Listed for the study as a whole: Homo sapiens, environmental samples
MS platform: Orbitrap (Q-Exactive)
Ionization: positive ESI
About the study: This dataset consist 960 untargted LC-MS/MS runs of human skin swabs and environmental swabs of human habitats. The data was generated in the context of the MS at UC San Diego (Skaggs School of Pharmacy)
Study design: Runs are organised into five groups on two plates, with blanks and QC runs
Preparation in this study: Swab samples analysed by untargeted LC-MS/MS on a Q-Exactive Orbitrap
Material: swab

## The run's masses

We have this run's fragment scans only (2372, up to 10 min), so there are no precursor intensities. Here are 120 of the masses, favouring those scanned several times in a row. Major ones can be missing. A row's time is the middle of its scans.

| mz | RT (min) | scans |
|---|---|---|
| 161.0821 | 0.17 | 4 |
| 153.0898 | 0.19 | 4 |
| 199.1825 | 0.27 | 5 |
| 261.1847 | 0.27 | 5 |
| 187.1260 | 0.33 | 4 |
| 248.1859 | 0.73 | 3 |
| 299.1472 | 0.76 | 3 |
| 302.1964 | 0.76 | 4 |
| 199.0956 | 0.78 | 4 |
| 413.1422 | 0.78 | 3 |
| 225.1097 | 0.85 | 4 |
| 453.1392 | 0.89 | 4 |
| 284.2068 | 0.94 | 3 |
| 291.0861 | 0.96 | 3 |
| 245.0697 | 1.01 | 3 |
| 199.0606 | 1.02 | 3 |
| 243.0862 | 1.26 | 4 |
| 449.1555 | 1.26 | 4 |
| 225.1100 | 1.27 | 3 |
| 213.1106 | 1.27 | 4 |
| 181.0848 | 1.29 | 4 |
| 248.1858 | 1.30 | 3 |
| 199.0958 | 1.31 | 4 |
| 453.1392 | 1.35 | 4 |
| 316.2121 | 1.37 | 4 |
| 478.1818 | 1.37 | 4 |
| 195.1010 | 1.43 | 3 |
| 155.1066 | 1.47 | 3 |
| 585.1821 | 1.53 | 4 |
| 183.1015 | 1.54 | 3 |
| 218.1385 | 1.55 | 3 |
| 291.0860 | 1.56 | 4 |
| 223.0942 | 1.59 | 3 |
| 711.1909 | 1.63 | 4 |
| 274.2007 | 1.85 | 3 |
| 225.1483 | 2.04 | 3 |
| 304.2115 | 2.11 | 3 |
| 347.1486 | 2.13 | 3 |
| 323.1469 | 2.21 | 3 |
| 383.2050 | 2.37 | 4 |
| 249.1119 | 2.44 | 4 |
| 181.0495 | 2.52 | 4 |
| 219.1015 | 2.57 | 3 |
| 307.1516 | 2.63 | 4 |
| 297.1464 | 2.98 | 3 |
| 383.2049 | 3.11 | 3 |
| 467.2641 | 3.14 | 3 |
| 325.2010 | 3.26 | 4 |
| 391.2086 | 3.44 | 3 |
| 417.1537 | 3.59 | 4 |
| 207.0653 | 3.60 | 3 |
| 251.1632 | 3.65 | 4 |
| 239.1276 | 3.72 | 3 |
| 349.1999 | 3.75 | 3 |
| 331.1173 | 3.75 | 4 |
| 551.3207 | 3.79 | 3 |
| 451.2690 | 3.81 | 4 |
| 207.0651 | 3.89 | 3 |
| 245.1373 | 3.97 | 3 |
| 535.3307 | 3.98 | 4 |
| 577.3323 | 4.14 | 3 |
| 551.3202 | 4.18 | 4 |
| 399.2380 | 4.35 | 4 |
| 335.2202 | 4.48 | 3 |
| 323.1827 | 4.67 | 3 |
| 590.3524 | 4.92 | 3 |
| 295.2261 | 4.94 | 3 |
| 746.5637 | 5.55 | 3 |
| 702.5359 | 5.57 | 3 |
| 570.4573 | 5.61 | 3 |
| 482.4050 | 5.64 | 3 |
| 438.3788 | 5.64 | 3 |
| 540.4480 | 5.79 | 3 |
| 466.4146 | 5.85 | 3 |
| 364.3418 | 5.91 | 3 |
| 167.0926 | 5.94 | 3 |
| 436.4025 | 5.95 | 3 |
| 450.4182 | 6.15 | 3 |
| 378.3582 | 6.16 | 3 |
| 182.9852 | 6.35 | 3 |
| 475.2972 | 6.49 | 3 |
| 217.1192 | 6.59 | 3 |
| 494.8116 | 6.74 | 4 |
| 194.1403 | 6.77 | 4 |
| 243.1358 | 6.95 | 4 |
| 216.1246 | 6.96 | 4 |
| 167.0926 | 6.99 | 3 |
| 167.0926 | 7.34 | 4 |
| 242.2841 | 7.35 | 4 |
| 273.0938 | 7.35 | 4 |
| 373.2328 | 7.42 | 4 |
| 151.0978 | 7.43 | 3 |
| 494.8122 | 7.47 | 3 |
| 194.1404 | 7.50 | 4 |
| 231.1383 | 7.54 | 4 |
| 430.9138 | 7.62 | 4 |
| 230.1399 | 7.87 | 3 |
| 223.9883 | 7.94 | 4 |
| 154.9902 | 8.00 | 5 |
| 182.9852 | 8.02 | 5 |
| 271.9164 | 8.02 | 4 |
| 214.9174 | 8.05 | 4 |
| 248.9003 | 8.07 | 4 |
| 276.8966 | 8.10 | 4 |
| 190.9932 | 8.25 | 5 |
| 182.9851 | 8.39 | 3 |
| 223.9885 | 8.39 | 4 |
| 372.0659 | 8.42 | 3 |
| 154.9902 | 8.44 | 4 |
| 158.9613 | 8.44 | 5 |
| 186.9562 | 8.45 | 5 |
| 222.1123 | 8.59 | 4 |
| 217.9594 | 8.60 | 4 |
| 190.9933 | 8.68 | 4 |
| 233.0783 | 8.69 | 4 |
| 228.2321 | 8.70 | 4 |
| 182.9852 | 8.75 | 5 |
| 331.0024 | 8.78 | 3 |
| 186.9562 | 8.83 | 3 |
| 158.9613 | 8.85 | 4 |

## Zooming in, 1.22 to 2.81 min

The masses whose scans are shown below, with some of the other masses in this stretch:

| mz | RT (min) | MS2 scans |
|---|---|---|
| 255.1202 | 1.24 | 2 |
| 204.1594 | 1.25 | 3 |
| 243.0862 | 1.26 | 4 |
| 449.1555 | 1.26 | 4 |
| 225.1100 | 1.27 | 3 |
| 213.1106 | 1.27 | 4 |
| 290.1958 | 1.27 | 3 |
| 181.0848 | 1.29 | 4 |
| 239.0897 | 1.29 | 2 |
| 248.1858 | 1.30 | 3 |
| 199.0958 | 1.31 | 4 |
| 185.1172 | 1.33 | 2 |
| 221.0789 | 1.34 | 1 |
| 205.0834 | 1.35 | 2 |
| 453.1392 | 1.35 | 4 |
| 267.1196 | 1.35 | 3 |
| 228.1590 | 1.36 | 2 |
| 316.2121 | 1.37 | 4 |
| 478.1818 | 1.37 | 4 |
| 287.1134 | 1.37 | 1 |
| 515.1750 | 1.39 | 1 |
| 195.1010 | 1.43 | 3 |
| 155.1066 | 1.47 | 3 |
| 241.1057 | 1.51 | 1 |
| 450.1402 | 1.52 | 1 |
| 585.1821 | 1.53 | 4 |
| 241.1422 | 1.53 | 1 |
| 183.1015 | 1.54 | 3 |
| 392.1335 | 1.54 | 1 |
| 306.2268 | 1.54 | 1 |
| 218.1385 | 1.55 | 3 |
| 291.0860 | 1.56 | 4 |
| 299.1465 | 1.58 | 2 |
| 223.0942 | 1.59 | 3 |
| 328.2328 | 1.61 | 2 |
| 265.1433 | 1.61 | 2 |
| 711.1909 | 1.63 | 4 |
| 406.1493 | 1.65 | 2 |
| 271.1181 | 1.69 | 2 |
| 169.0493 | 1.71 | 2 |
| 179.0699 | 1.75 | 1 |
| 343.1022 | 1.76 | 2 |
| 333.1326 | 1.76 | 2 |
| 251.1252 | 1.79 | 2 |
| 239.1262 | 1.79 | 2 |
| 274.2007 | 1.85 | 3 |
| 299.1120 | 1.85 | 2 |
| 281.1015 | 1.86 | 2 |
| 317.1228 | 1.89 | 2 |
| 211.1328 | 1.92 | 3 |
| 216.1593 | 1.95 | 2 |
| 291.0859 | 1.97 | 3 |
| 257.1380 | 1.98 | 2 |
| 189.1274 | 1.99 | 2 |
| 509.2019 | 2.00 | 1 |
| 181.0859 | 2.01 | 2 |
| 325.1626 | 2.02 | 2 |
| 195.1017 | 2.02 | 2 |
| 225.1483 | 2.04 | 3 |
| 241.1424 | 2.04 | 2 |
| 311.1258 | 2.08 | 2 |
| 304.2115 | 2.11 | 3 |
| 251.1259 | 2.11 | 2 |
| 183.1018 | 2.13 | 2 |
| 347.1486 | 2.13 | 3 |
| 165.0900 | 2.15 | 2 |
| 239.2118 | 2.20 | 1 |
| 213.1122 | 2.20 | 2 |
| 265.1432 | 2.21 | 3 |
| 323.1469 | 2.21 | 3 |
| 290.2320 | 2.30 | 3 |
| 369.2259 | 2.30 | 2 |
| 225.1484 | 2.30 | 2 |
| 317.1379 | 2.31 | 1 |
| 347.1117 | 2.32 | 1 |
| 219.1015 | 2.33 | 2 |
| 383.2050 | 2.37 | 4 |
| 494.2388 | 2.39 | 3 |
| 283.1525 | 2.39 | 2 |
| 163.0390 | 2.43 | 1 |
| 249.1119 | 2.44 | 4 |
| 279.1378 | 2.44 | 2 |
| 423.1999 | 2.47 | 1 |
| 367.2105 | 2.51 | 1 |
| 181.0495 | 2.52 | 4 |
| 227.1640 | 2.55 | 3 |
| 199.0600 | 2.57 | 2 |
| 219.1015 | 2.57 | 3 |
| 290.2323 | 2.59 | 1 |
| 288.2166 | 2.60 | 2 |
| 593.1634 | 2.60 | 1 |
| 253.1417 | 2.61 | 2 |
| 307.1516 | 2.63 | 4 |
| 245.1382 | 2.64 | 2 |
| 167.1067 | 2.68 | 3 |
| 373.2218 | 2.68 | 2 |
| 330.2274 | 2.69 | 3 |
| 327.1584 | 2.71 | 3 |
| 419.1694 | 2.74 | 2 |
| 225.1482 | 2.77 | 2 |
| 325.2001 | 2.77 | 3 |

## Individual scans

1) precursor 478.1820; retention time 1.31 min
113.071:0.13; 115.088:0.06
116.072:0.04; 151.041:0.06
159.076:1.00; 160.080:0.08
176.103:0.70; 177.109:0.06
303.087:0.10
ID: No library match. Formula: undetermined. Fragments with one fitting formula: 159.076 C6H11N2O3+, 113.071 C5H9N2O+.

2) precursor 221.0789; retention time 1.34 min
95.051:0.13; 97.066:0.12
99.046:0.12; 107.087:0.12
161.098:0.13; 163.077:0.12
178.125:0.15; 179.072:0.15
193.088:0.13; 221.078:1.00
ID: Best ion formula, uncertain: C10H14NaO4+. A better scan would help confirm this. Some main peaks are unassigned, so the spectrum may be mixed.

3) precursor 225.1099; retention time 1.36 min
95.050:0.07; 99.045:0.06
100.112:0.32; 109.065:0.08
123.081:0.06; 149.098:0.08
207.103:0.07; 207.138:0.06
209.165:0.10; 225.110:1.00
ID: Best ion formula, uncertain: C10H18NaO4+.

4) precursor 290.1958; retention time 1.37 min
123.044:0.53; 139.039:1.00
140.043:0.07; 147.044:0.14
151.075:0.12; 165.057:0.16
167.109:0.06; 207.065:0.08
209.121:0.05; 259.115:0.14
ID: Best ion formula, uncertain: C14H28NO5+. The call may need more than this one scan.
Peaks:
123.044 = C7H7O2+
139.039 = C7H7O3+
147.044 = C9H7O2+
151.075 = C9H11O2+

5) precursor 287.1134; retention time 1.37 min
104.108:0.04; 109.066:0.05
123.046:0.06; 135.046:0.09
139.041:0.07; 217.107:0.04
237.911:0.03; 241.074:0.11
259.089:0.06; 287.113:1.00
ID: Best ion formula, uncertain: C13H19O7+. A better scan would help confirm this.

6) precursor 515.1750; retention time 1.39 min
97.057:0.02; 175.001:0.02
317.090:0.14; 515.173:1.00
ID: Best ion formula, uncertain: C21H32NaO13+. A better scan would help confirm this.

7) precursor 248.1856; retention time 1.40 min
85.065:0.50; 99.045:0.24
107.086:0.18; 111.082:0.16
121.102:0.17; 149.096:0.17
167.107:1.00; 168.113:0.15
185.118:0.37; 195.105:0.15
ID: Ion C12H26NO4+, likely [M+NH4]+ of C12H22O4; structure open.
Peaks:
85.065 = C5H9O+ (loss of C7H17NO3)
99.045 = C5H7O2+
107.086 = C8H11+
149.096 = C10H13O+
167.107 = C10H15O2+
185.118 = C10H17O3+

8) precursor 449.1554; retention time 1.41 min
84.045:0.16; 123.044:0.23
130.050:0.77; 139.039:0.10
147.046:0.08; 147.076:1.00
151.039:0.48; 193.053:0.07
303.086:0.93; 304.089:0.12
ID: Ion C21H25N2O9+, likely [M+H]+ of C21H24N2O9; structure open.
Chance of each structure for C21H24N2O9 [M+H]+:
NC(=O)CCC(NCc1c(O)cc(O)c2c1OC(c1ccc(O)c(O)c1)C(O)C2)C(=O)O (in silico), p=15%
not listed, p=85%
Peaks:
84.045 = C4H6NO+
123.044 = C7H7O2+
130.050 = C5H8NO3+
139.039 = C7H7O3+
147.076 = C5H11N2O3+
151.039 = C8H7O3+
303.086 = C16H15O6+ (loss of C5H10N2O3)

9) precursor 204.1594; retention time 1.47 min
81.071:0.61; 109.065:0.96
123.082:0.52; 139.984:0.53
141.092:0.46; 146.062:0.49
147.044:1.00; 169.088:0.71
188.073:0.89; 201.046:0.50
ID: Best ion formula, uncertain: C10H22NO3+. Some main peaks are unassigned, so the spectrum may be mixed.

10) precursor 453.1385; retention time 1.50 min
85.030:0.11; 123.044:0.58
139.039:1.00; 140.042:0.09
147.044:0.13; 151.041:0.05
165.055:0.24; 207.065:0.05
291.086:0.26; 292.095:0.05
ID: Tentatively Catechin 7-O-glucopyranoside, OCC1OC(Oc2cc(O)c3c(c2)OC(c2ccc(O)c(O)c2)C(O)C3)C(O)C(O)C1O or a related isomer (C21H24O11, [M+H]+).
Peaks:
123.044 = C7H7O2+
139.039 = C7H7O3+
147.044 = C9H7O2+
165.055 = C9H9O3+
207.065 = C11H11O4+
291.086 = C15H15O6+ (loss of C6H10O5)

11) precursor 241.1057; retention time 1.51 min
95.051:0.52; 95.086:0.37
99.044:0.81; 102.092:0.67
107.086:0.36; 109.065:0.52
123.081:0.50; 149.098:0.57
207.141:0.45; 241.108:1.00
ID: Best ion formula, uncertain: C12H17O5+.

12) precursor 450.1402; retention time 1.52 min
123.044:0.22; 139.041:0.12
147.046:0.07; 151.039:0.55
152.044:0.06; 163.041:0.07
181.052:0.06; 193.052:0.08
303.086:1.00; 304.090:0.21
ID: Best ion formula, uncertain: C21H24NO10+.
Peaks:
123.044 = C7H7O2+
151.039 = C8H7O3+
303.086 = C16H15O6+ (loss of C5H9NO4)

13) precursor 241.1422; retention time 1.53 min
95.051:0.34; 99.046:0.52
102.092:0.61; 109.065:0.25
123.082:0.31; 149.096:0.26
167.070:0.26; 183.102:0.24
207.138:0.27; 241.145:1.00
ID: Composition C13H21O4+; not identified further. A better scan would help confirm this.

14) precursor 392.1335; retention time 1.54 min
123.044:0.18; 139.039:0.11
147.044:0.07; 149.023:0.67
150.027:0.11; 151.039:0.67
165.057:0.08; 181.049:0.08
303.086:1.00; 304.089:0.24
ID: Ion C19H22NO8+, likely [M+NH4]+ of C19H18O8; structure open.
Peaks:
123.044 = C7H7O2+
139.039 = C7H7O3+
147.044 = C9H7O2+
149.023 = C8H5O3+
151.039 = C8H7O3+
181.049 = C9H9O4+
303.086 = C16H15O6+ (loss of C3H7NO2)

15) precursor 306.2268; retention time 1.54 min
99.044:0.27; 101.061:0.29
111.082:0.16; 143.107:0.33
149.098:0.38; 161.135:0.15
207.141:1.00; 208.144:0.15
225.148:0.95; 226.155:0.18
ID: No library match. Formula: undetermined. Fragments with one fitting formula: 143.107 C8H15O2+, 99.044 C5H7O2+.

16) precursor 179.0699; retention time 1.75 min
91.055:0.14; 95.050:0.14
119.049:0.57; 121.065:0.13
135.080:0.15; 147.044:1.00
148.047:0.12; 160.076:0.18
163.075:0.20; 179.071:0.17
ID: Composition C10H11O3+; not identified further.
Peaks:
91.055 = C7H7+ (loss of C3H4O3)
95.050 = C6H7O+ (loss of C4H4O2)
119.049 = C8H7O+ (loss of C2H4O2)
121.065 = C8H9O+ (loss of C2H2O2)
147.044 = C9H7O2+ (loss of CH4O)
179.071 = precursor

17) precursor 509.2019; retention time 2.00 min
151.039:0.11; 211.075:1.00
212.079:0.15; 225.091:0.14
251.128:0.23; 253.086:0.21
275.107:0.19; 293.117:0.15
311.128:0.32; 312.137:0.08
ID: Ion C25H33O11+, likely [M+H]+ of C25H32O11; structure open.
Peaks:
151.039 = C8H7O3+
211.075 = C14H11O2+
225.091 = C15H13O2+
251.128 = C14H19O4+
253.086 = C16H13O3+
275.107 = C19H15O2+
311.128 = C19H19O4+ (loss of C6H14O7)

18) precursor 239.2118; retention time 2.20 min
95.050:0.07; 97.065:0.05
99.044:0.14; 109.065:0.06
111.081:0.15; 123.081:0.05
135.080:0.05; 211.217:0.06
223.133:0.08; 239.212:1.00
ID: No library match. Formula: undetermined. Precursor loses CO to 211.217. Fragments with one fitting formula: 111.081 C7H11O+, 109.065 C7H9O+, 97.065 C6H9O+, 95.050 C6H7O+.

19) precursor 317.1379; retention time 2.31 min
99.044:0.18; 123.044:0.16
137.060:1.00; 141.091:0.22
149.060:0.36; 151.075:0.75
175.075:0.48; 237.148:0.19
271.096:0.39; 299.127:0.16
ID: Composition C18H21O5+; not identified further.
Peaks:
99.044 = C5H7O2+
123.044 = C7H7O2+ (loss of C11H14O3)
137.060 = C8H9O2+ (loss of C10H12O3)
141.091 = C8H13O2+ (loss of C10H8O3)
149.060 = C9H9O2+ (loss of C9H12O3)
151.075 = C9H11O2+ (loss of C9H10O3)
175.075 = C11H11O2+ (loss of C7H10O3)
271.096 = C16H15O4+ (loss of C2H6O)

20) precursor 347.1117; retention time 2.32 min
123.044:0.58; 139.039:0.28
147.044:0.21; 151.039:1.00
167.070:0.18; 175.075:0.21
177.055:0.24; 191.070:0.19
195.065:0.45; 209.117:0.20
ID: Ion C18H19O7+, likely [M+H]+ of C18H18O7; structure open.
Peaks:
123.044 = C7H7O2+
139.039 = C7H7O3+
147.044 = C9H7O2+
151.039 = C8H7O3+ (loss of C10H12O4)
167.070 = C9H11O3+ (loss of C9H8O4)
175.075 = C11H11O2+ (loss of C7H8O5)
177.055 = C10H9O3+ (loss of C8H10O4)
191.070 = C11H11O3+ (loss of C7H8O4)
195.065 = C10H11O4+ (loss of C8H8O3)

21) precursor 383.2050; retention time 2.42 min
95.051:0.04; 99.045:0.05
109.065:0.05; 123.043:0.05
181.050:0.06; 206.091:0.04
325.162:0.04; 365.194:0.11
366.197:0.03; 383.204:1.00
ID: Best ion formula, uncertain: C18H32NaO7+.
Peaks:
99.045 = C5H7O2+
109.065 = C7H9O+
123.043 = C7H7O2+
181.050 = C9H9O4+
325.162 = C15H26NaO6+ (loss of C3H6O)
365.194 = C18H30NaO6+ (loss of H2O)
383.204 = precursor

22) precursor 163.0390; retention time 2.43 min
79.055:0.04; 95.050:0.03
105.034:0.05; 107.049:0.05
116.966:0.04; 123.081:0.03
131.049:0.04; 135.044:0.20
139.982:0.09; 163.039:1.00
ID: Composition C9H7O3+; not identified further.
Peaks:
79.055 = C6H7+ (loss of C3O3)
105.034 = C7H5O+ (loss of C2H2O2)
107.049 = C7H7O+ (loss of C2O2)
135.044 = C8H7O2+ (loss of CO)
163.039 = precursor

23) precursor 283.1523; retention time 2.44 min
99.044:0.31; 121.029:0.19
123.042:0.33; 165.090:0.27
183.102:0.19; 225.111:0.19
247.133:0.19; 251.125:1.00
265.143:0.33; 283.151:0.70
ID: Ion C13H24NaO5+, likely [M+Na]+ of C13H24O5; structure open. A better scan would help confirm this.
Peaks:
99.044 = C5H7O2+ (loss of C8H17NaO3)
121.029 = C7H5O2+
123.042 = C5H8NaO2+ (loss of C8H16O3)
183.102 = C10H15O3+
251.125 = C12H20NaO4+ (loss of CH4O)
283.151 = precursor

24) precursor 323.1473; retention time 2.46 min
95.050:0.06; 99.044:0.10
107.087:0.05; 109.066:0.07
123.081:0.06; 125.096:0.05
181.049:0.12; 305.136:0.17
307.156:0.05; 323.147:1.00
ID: Ion C15H24NaO6+, likely [M+Na]+ of C15H24O6; structure open.
Peaks:
95.050 = C6H7O+
99.044 = C5H7O2+
181.049 = C9H9O4+
305.136 = C15H22NaO5+ (loss of H2O)
323.147 = precursor

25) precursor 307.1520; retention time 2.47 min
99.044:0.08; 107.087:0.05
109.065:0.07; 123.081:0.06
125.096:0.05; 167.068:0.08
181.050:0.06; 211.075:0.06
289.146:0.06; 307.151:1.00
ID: Ion C15H24NaO5+, likely [M+Na]+ of C15H24O5; structure open.
Peaks:
99.044 = C5H7O2+
109.065 = C7H9O+ (loss of C8H15NaO4)
167.068 = C7H12NaO3+ (loss of C8H12O2)
181.050 = C9H9O4+
307.151 = precursor

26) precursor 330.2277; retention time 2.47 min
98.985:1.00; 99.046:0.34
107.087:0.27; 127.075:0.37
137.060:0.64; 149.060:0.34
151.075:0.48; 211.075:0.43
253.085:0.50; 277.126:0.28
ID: Ion C17H32NO5+, likely [M+NH4]+ of C17H28O5; structure open.
Peaks:
127.075 = C7H11O2+
137.060 = C8H9O2+
149.060 = C9H9O2+
151.075 = C9H11O2+

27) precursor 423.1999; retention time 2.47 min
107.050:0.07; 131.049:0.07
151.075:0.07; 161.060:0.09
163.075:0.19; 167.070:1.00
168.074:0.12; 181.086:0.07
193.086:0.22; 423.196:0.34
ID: [M+H]+ of C22H30O8; best candidate, uncertain: 5,5'-Dimethoxysecoisolariciresinol, COc1cc(CC(CO)C(CO)Cc2cc(OC)c(O)c(OC)c2)cc(OC)c1O. Class: Dibenzylbutane lignans.
Chance of each structure for C22H30O8 [M+H]+:
5,5'-Dimethoxysecoisolariciresinol, COc1cc(CC(CO)C(CO)Cc2cc(OC)c(O)c(OC)c2)cc(OC)c1O, p=54%
COc1cc(CC(O)C(O)CC(O)CCc2cc(OC)c(O)c(OC)c2)ccc1O, p=4%
not listed, p=42%
Peaks:
107.050 = C7H7O+
131.049 = C9H7O+
151.075 = C9H11O2+
161.060 = C10H9O2+
163.075 = C10H11O2+
167.070 = C9H11O3+
181.086 = C10H13O3+
193.086 = C11H13O3+

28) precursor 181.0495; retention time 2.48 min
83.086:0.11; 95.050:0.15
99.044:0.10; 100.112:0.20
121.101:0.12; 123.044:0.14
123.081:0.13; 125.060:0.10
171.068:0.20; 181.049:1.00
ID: Composition C9H9O4+; not identified further.

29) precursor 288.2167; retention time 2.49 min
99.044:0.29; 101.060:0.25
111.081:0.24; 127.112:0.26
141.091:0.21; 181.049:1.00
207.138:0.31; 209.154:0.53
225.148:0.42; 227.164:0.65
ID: Best ion formula, uncertain: C15H30NO4+.
Peaks:
99.044 = C5H7O2+ (loss of C10H23NO2)
101.060 = C5H9O2+ (loss of C10H21NO2)
111.081 = C7H11O+ (loss of C8H19NO3)
127.112 = C8H15O+ (loss of C7H15NO3)
141.091 = C8H13O2+ (loss of C7H17NO2)
207.138 = C13H19O2+
209.154 = C13H21O2+
225.148 = C13H21O3+
227.164 = C13H23O3+ (loss of C2H7NO)

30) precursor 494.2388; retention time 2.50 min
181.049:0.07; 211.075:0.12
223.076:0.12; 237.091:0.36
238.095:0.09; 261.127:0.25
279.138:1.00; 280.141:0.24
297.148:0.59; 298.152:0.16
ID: Ion C25H36NO9+, likely [M+NH4]+ of C25H32O9; structure open.
Peaks:
181.049 = C9H9O4+
211.075 = C14H11O2+
223.076 = C15H11O2+
237.091 = C16H13O2+
261.127 = C19H17O+
297.148 = C19H21O3+ (loss of C6H15NO6)

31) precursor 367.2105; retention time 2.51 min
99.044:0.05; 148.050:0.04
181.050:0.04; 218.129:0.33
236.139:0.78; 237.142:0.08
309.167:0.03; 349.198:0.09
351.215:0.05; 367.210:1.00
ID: Best ion formula, uncertain: C18H32NaO6+. A better scan would help confirm this.
Chance of each structure for C18H32O6 [M+Na]+:
delta14-9-PhytoF, CCC(O)C=CC(O)C1CC(O)C(CCCCCCCC(=O)O)O1, p=8%
delta10-13-PhytoF, CCC1OC(C(O)C=CC(O)CCCCCCCC(=O)O)CC1O, p=3%
delta14-10-PhytoF, CCC(O)C=CC1OC(C(O)CCCCCCCC(=O)O)CC1O, p=3%
FA 18:2+4O, CCC(O)C1CC(O)C(C=CC(O)CCCCCCCC(=O)O)O1, p=3%
not listed, p=83%
Peaks:
99.044 = C5H7O2+
181.050 = C9H9O4+
309.167 = C15H26NaO5+ (loss of C3H6O)
349.198 = C18H30NaO5+ (loss of H2O)
367.210 = precursor

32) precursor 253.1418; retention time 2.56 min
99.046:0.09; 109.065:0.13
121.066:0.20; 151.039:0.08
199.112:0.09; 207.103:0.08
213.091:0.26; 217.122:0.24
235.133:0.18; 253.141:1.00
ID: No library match. Formula: undetermined. Precursor loses H2O to 235.133, 2 H2O to 217.122. Fragments with one fitting formula: 109.065 C7H9O+.

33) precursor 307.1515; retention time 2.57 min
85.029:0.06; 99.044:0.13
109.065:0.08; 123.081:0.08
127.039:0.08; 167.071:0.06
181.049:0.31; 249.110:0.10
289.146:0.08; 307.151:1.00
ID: Ion C15H24NaO5+, likely [M+Na]+ of C15H24O5; structure open.
Peaks:
85.029 = C4H5O2+
99.044 = C5H7O2+
109.065 = C7H9O+ (loss of C8H15NaO4)
127.039 = C6H7O3+ (loss of C9H17NaO2)
167.071 = C9H11O3+ (loss of C6H13NaO2)
181.049 = C9H9O4+
249.110 = C12H18NaO4+ (loss of C3H6O)
307.151 = precursor

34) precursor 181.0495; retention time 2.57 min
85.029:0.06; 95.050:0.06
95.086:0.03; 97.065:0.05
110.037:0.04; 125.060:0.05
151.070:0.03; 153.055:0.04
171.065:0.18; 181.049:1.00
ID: [M+H-H2O]+ of C9H10O5; best candidate, uncertain: Syringic acid, COc1cc(C(=O)O)cc(OC)c1O.
Chance of each structure for C9H10O5 [M+H-H2O]+:
Syringic acid, COc1cc(C(=O)O)cc(OC)c1O, p=57%
3-Hydroxy-4,5-dimethoxybenzoic acid, COc1cc(C(=O)O)cc(O)c1OC, p=4%
not listed, p=39%
Peaks:
85.029 = C4H5O2+ (loss of C5H4O2)
95.050 = C6H7O+ (loss of C3H2O3)
97.065 = C6H9O+ (loss of C3O3)
110.037 = C6H6O2+•
125.060 = C7H9O2+ (loss of C2O2)
153.055 = C8H9O3+ (loss of CO)
181.049 = precursor

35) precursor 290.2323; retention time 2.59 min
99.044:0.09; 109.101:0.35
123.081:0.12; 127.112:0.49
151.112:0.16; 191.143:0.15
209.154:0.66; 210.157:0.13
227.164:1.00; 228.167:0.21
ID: Ion C15H32NO4+, likely [M+NH4]+ of C15H28O4; structure open.
Peaks:
99.044 = C5H7O2+
109.101 = C8H13+
127.112 = C8H15O+ (loss of C7H17NO3)
151.112 = C10H15O+
191.143 = C13H19O+
209.154 = C13H21O2+
227.164 = C13H23O3+

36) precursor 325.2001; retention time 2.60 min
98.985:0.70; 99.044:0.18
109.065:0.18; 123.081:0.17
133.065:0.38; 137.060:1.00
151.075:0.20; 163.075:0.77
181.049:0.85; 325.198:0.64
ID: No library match. Formula candidates: C18H29O5+ 0.24. Fragments with one fitting formula: 109.065 C7H9O+, 99.044 C5H7O2+.

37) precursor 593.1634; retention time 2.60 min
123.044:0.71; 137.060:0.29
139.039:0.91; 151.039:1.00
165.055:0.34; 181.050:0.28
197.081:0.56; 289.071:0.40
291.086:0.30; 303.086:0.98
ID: Ion C31H29O12+, likely [M+H]+ of C31H28O12; structure open.
Chance of each structure for C31H28O12 [M+H]+:
8,8'-Methylenebiscatechin, Oc1ccc(C2Oc3c(Cc4c(O)cc(O)c5c4OC(c4ccc(O)c(O)c4)C(O)C5)c(O)cc(O)c3CC2O)cc1O, p=10%
Oc1ccc(C2Oc3cc(O)c(Cc4c(O)cc(O)c5c4OC(c4ccc(O)c(O)c4)C(O)C5)c(O)c3CC2O)cc1O, p=9%
Oc1ccc(C2Oc3cc(O)c(Cc4c(O)cc5c(c4O)CC(O)C(c4ccc(O)c(O)c4)O5)c(O)c3CC2O)cc1O, p=8%
not listed, p=73%
Peaks:
123.044 = C7H7O2+
137.060 = C8H9O2+
139.039 = C7H7O3+
151.039 = C8H7O3+
165.055 = C9H9O3+
181.050 = C9H9O4+
197.081 = C10H13O4+
289.071 = C15H13O6+
291.086 = C15H15O6+
303.086 = C16H15O6+

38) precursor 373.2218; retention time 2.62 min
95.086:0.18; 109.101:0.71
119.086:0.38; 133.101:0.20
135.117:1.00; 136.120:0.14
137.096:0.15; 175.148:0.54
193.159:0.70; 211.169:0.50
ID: Ion C19H33O7+, likely [M+H]+ of C19H32O7; structure open. Class: Fatty Acyls.
Chance of each structure for C19H32O7 [M+H]+:
CC1=CC(=O)CC(C)(C)C1CCC(C)OC1OC(CO)C(O)C(O)C1O, p=12%
not listed, p=88%
Peaks:
95.086 = C7H11+
109.101 = C8H13+
119.086 = C9H11+
133.101 = C10H13+
135.117 = C10H15+
137.096 = C9H13O+
175.148 = C13H19+ (loss of C6H14O7)
193.159 = C13H21O+ (loss of C6H12O6)
211.169 = C13H23O2+ (loss of C6H10O5)

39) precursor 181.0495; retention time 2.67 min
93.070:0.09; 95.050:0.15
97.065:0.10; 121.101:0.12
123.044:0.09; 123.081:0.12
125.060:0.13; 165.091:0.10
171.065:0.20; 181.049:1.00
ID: Composition C9H9O4+; not identified further.

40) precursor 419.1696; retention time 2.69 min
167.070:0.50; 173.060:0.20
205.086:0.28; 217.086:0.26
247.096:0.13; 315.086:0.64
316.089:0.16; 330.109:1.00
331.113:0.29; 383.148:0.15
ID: Likely syringaresinol, COc1cc(C2OCC3C(c4cc(OC)c(O)c(OC)c4)OCC23)cc(OC)c1O or a close isomer (C22H26O8, [M+H]+).
Chance of each structure for C22H26O8 [M+H]+:
syringaresinol, COc1cc(C2OCC3C(c4cc(OC)c(O)c(OC)c4)OCC23)cc(OC)c1O, p=44%
not listed, p=56%
Peaks:
167.070 = C9H11O3+
173.060 = C11H9O2+
205.086 = C12H13O3+
217.086 = C13H13O3+
247.096 = C14H15O4+ (loss of C8H12O4)
315.086 = C17H15O6+ (loss of C5H12O2)
330.109 = C18H18O6+•
383.148 = C22H23O6+ (loss of 2 H2O)

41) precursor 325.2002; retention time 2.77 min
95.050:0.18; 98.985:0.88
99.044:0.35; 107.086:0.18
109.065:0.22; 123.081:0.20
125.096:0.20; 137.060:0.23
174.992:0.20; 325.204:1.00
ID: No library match. Formula: undetermined. Fragments with one fitting formula: 109.065 C7H9O+, 107.086 C8H11+, 99.044 C5H7O2+, 95.050 C6H7O+.

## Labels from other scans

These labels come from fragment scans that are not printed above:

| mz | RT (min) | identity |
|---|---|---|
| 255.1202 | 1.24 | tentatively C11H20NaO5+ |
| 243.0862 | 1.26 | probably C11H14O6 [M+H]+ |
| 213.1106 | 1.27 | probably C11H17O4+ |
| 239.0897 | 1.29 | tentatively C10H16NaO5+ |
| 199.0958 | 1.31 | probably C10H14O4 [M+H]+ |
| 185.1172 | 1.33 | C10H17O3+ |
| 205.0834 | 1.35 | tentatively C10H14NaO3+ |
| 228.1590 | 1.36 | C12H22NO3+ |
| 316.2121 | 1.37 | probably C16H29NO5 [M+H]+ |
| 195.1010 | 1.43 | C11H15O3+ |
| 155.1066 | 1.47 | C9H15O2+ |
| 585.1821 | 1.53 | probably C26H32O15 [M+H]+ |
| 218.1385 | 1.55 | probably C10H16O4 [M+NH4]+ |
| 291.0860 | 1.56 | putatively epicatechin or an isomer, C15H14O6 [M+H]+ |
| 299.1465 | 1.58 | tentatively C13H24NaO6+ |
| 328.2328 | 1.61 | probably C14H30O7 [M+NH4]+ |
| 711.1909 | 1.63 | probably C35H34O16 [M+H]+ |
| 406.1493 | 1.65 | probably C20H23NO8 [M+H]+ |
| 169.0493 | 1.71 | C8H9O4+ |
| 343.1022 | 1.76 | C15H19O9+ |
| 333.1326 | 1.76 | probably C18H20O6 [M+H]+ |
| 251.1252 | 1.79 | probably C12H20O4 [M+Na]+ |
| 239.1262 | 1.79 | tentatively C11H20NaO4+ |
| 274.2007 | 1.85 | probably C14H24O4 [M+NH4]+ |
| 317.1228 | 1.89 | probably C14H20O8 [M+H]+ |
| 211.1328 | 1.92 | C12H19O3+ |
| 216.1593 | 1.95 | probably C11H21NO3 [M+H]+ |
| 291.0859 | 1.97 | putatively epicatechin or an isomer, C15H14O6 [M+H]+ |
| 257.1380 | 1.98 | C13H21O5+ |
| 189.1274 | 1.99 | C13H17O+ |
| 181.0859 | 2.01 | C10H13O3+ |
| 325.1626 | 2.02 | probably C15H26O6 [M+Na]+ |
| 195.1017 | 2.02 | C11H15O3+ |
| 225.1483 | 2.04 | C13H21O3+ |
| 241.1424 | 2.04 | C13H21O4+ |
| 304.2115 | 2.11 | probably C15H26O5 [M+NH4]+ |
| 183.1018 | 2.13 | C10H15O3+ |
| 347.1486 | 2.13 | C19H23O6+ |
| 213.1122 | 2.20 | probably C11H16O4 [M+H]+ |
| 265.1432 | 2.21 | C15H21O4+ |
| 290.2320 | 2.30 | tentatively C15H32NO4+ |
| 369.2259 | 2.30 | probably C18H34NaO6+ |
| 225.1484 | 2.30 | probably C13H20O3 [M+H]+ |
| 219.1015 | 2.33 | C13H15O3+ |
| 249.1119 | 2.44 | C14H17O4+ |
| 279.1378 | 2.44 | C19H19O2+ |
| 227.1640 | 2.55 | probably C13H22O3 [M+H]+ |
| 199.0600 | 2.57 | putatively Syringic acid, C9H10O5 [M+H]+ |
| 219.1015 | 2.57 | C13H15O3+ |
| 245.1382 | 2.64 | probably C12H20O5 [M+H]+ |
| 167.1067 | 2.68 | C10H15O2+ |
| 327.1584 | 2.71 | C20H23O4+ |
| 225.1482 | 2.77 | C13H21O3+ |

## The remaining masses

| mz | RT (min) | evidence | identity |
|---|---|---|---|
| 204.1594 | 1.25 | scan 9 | tentatively C10H22NO3+ (the spectrum may be mixed) |
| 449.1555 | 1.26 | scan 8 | probably C21H24N2O9 [M+H]+ |
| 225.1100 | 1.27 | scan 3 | tentatively C10H18NaO4+ |
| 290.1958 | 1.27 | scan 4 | tentatively C14H28NO5+ |
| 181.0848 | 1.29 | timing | probably [M+H-H2O]+ of the molecule that gives 199.0958 (C10H14O4) |
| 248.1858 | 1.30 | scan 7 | probably C12H22O4 [M+NH4]+ |
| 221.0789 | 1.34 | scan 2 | tentatively C10H14NaO4+ (the spectrum may be mixed) |
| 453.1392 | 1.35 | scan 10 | tentatively Catechin 7-O-glucopyranoside or an isomer, C21H24O11 [M+H]+ |
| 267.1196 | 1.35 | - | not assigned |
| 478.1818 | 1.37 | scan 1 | not assigned |
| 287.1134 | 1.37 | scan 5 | tentatively C13H19O7+ |
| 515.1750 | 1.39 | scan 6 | tentatively C21H32NaO13+ |
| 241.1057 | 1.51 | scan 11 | tentatively C12H17O5+ |
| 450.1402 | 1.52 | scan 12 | tentatively C21H24NO10+ |
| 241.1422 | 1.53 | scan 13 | probably C13H21O4+ |
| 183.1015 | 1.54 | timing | probably [M+H-H2O]+ of the molecule that gives 218.1385 (C10H16O4) |
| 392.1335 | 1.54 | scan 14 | probably C19H18O8 [M+NH4]+ |
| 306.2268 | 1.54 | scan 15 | not assigned |
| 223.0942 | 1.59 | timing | probably [M+Na]+ of the molecule that gives 218.1385 (C10H16O4) |
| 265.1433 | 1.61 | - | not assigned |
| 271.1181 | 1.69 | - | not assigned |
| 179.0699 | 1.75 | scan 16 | C10H11O3+ |
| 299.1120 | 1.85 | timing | probably [M+H-H2O]+ of the molecule that gives 317.1228 (C14H20O8) |
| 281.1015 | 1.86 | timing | probably [M+H-2H2O]+ of the molecule that gives 317.1228 (C14H20O8) |
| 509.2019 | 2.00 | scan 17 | probably C25H32O11 [M+H]+ |
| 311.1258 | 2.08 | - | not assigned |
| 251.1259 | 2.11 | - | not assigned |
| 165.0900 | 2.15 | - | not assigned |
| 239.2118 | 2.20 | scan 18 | not assigned |
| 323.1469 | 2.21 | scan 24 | probably C15H24O6 [M+Na]+ |
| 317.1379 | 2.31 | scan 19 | C18H21O5+ |
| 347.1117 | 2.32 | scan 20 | probably C18H18O7 [M+H]+ |
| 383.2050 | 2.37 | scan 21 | tentatively C18H32NaO7+ |
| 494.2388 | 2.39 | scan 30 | probably C25H32O9 [M+NH4]+ |
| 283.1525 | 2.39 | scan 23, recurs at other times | probably C13H24O5 [M+Na]+ (perhaps background, or a peak's tail) |
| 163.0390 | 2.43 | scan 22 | C9H7O3+ |
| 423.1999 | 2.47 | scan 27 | tentatively 5,5'-Dimethoxysecoisolariciresinol, C22H30O8 [M+H]+ |
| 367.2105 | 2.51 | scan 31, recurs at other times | tentatively C18H32NaO6+ (perhaps background, or a peak's tail) |
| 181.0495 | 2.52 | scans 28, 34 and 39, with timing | probably [M+H-H2O]+ of the molecule that gives 199.0600 (putatively Syringic acid) |
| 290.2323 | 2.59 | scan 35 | probably C15H28O4 [M+NH4]+ |
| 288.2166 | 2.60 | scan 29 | tentatively C15H30NO4+ |
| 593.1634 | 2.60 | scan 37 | probably C31H28O12 [M+H]+ |
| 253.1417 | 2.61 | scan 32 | not assigned |
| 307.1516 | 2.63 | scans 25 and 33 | probably C15H24O5 [M+Na]+ |
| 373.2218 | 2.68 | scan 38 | probably C19H32O7 [M+H]+ |
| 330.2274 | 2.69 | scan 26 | probably C17H28O5 [M+NH4]+ |
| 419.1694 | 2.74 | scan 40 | likely syringaresinol or an isomer, C22H26O8 [M+H]+ |
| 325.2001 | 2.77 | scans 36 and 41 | not assigned |

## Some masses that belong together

- At 1.31 min, 2 masses probably come from one molecule, C10H14O4: 199.0958 [M+H]+ and 181.0848 [M+H-H2O]+.
- At 1.55 min, 3 masses probably come from one molecule, C10H16O4: 218.1385 [M+NH4]+, 223.0942 [M+Na]+ and 183.1015 [M+H-H2O]+.
- At 1.89 min, 3 masses probably come from one molecule, C14H20O8: 317.1228 [M+H]+, 299.1120 [M+H-H2O]+ and 281.1015 [M+H-2H2O]+.
- At 2.57 min, 2 masses probably come from one molecule, putatively Syringic acid (C9H10O5): 199.0600 [M+H]+ and 181.0495 [M+H-H2O]+.